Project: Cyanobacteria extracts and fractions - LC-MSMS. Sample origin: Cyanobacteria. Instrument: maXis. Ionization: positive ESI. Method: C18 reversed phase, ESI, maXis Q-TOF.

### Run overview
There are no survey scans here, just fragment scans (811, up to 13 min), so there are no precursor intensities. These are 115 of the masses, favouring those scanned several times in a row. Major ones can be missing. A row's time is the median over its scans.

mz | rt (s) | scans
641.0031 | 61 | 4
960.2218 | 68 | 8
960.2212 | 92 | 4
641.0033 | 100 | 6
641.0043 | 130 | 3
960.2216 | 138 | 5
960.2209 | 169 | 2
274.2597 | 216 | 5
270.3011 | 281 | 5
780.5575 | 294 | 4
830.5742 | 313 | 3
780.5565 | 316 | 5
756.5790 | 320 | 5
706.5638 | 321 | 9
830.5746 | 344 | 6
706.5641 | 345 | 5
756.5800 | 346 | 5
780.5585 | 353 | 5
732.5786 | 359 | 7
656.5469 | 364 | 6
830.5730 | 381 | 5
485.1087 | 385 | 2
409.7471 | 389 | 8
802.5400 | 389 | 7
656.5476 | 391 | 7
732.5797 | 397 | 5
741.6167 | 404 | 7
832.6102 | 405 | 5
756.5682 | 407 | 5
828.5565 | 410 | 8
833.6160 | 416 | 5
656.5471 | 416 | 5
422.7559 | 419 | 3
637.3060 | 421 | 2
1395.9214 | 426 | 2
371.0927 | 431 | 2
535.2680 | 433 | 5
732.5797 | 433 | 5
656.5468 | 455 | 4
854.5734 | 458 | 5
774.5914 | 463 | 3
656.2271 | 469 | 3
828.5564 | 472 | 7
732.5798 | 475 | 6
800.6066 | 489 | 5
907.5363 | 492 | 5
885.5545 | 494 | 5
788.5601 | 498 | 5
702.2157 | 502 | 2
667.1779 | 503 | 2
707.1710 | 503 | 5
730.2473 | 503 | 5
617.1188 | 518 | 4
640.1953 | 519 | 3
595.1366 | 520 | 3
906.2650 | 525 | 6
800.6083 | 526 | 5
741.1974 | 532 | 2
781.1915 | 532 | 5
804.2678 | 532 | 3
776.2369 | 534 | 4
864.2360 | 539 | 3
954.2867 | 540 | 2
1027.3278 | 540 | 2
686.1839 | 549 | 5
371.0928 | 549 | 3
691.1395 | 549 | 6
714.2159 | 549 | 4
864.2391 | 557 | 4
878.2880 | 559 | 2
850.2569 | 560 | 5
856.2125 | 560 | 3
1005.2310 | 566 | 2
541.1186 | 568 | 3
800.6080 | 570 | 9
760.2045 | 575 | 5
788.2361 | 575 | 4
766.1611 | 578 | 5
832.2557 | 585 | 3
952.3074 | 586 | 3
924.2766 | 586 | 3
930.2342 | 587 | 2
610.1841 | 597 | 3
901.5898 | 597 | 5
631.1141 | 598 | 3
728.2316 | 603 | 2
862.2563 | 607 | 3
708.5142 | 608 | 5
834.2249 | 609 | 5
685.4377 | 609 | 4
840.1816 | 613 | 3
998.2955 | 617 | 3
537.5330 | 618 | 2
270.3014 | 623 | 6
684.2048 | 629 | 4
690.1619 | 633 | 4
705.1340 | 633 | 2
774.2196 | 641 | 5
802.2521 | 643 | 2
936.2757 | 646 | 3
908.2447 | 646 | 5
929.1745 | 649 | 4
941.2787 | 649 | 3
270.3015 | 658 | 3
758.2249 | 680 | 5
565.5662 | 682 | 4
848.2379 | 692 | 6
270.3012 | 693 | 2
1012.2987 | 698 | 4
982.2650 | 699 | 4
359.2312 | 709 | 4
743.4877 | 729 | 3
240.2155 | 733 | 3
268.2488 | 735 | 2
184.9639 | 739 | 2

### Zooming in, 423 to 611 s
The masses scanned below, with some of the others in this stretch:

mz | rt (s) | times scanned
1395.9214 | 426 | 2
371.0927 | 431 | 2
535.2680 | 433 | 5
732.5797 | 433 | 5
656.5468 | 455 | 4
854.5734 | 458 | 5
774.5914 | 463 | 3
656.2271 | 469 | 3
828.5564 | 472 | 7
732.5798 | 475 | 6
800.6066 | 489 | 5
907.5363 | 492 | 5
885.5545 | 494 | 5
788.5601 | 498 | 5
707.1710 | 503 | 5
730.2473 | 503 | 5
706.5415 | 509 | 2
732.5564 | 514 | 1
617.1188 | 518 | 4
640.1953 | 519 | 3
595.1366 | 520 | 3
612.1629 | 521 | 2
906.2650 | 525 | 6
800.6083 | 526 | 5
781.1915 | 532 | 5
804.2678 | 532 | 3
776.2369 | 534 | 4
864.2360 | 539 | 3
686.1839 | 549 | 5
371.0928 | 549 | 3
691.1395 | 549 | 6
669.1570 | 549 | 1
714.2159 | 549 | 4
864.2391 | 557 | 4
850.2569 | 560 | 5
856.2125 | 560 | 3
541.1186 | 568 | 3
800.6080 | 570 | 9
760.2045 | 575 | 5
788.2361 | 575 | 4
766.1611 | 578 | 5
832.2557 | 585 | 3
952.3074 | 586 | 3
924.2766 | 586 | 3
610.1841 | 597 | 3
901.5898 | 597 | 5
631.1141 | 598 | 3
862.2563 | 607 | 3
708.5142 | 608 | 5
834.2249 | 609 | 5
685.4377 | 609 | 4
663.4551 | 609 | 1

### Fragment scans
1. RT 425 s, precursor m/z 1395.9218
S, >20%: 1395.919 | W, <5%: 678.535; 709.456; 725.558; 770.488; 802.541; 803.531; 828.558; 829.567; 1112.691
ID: Composition C74H132NaO22+; not identified further. This ion alone may not settle the call.

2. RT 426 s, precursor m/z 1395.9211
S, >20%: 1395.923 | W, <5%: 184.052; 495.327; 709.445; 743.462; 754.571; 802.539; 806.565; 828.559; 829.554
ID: Composition C74H132NaO22+; not identified further. This ion alone may not settle the call.

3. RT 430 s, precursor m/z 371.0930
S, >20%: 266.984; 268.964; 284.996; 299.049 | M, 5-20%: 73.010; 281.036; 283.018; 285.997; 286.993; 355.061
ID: Candidate ion formulas, none certain: C15H19N2O7S+, score 0.09.

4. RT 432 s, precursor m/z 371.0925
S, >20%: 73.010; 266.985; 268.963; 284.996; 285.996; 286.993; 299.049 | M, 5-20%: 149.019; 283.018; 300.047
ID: Candidate ion formulas, none certain: C15H19N2O7S+, score 0.10.

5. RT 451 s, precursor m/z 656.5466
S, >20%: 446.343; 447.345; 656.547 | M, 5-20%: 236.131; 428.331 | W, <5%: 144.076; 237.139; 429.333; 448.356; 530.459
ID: Likely formula C38H73NO7 ([M+H]+, ion C38H74NO7+). Estimated probability 0.90.
Assigned peaks: 656.547 C38H74NO7+ precursor | 446.343 C24H48NO6+ | 236.131 C13H18NO3+

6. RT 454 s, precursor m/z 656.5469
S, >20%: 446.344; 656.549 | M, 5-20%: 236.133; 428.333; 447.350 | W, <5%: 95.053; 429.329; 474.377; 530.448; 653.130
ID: Likely formula C38H73NO7 ([M+H]+, ion C38H74NO7+). Estimated probability 0.89. Likely class: Glycerolipids.
Assigned peaks: 656.549 C38H74NO7+ precursor | 446.344 C24H48NO6+ | 428.333 C24H46NO5+

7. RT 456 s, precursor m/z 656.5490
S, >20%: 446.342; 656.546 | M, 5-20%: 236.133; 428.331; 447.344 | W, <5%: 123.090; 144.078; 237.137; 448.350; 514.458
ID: Composition C38H74NO7+; not identified further.

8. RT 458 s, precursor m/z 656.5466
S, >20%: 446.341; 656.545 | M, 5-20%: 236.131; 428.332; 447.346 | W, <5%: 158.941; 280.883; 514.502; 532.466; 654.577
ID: Composition C38H74NO7+; not identified further.

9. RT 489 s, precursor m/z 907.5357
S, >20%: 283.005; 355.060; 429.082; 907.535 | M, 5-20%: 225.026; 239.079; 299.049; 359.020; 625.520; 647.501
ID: Likely the lipid PI 38:5 (C47H81O13P, [M+Na]+). This ion alone may not settle the call. Estimated probability 0.72.
Assigned peaks: 907.535 C47H81NaO13P+ precursor | 239.079 C10H17NaO3P+ | 225.026 C6H9O9+

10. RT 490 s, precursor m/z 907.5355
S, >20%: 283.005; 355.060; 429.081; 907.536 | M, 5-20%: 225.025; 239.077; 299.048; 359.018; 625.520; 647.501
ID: Likely the lipid PI 38:5 (C47H81O13P, [M+Na]+). This ion alone may not settle the call. Estimated probability 0.72.
Assigned peaks: 907.536 C47H81NaO13P+ precursor | 239.077 C8H15O8+ | 225.025 C6H9O9+

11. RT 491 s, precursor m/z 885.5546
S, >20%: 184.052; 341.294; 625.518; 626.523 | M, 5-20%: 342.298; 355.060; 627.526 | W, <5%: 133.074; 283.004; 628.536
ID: Elutes with scan 9, and together they fit one molecule, C47H81O13P, as [M+Na]+ there and [M+H]+ here. So this ion is probably C47H82O13P+.

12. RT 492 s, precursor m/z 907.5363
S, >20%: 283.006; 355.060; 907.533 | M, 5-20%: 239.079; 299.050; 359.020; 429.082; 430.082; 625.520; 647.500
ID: Likely the lipid PI 38:5 (C47H81O13P, [M+Na]+). This ion alone may not settle the call. Estimated probability 0.72.
Assigned peaks: 907.533 C47H81NaO13P+ precursor | 239.079 C10H17NaO3P+

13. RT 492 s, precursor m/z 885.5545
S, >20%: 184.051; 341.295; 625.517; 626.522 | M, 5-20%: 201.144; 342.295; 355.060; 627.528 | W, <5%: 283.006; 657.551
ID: Elutes with scan 9, and the two masses fit one molecule, C47H81O13P, as [M+Na]+ there and [M+H]+ here. That would make the ion C47H82O13P+.

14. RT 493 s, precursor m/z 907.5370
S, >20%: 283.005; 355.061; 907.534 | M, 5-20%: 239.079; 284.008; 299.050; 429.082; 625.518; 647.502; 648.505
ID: Likely the lipid PI 38:5 (C47H81O13P, [M+Na]+). This ion alone may not settle the call. Estimated probability 0.72.

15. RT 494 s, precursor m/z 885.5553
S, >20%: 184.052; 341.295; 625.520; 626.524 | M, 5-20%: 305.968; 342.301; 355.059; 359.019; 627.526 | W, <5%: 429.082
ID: Elutes with scan 9, and together they fit one molecule, C47H81O13P, as [M+Na]+ there and [M+H]+ here. So this ion is probably C47H82O13P+.

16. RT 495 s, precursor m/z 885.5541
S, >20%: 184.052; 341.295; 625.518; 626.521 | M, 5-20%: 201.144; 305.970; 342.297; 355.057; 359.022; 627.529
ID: Appears at about the same time as scan 9, and together they fit one molecule, C47H81O13P, as [M+Na]+ there and [M+H]+ here. The ion is then C47H82O13P+.

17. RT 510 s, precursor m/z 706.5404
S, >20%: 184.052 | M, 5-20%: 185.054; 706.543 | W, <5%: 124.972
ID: Candidate ion formulas, none certain: C38H77NO8P+, score 0.43.

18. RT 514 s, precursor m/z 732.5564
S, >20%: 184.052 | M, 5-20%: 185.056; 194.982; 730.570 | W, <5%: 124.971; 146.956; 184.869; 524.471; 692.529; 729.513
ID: Tentative composition C40H79NO8P+. Estimated probability 0.53.

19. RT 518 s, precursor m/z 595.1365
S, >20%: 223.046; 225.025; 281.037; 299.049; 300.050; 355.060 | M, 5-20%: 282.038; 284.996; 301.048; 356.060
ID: Unknown.

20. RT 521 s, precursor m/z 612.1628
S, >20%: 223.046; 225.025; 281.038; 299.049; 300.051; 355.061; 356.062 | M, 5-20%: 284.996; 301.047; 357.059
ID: Candidate ion formulas, none certain: C26H30NO16+, score 0.17.

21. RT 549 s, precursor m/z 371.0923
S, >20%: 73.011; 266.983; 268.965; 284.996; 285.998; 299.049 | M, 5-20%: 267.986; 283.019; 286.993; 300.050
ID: Candidate ion formulas, none certain: C15H19N2O7S+, score 0.12.

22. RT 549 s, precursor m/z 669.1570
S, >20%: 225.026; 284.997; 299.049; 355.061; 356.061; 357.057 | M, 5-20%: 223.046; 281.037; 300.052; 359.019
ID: Candidate ion formulas, none certain: C29H34O16P+, score 0.48.

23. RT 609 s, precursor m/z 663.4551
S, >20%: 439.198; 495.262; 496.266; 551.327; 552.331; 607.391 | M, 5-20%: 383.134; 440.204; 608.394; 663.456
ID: Composition C42H64O4P+; not identified further. Estimated probability 0.95. Likely class: Organic phosphoric acids and derivatives.
Assigned peaks: 663.456 C42H64O4P+ precursor | 607.391 C38H56O4P+ (C4H8 lost) | 551.327 C34H48O4P+ | 495.262 C30H40O4P+ | 439.198 C26H32O4P+

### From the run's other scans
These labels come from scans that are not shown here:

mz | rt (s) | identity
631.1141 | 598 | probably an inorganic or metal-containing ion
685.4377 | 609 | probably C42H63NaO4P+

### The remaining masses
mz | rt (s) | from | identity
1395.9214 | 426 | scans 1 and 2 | probably C74H132NaO22+
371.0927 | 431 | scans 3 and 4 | unknown
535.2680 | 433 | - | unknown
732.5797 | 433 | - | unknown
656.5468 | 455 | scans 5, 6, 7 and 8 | probably C38H73NO7 [M+H]+
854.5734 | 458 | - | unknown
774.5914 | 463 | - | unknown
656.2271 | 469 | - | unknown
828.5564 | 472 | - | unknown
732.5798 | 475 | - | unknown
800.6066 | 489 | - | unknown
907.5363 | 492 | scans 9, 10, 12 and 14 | likely PI 38:5, C47H81O13P [M+Na]+
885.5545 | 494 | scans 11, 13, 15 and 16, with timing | probably [M+H]+ of the molecule that gives 907.5363 (likely PI 38:5)
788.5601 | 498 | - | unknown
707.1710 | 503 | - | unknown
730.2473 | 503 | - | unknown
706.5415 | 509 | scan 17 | unknown
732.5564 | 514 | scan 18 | tentatively C40H79NO8P+
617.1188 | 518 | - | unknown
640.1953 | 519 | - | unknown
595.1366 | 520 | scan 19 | unknown
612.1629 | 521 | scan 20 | unknown
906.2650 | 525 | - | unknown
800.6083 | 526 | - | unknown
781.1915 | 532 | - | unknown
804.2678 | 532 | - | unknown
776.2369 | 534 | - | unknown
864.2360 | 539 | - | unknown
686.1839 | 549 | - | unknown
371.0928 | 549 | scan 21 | unknown
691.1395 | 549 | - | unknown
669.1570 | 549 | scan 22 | unknown
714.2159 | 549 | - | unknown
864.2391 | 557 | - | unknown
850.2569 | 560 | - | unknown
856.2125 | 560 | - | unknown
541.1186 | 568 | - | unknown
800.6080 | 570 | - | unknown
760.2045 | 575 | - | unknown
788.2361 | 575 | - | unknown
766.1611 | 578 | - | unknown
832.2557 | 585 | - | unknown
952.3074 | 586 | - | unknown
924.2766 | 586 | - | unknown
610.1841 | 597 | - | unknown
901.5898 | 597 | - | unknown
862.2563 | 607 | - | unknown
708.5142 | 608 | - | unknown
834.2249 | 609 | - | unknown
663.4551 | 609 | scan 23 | C42H64O4P+

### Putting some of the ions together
- At 492 s, 2 masses probably come from one molecule, likely PI 38:5 (C47H81O13P): 907.5363 [M+Na]+ and 885.5545 [M+H]+.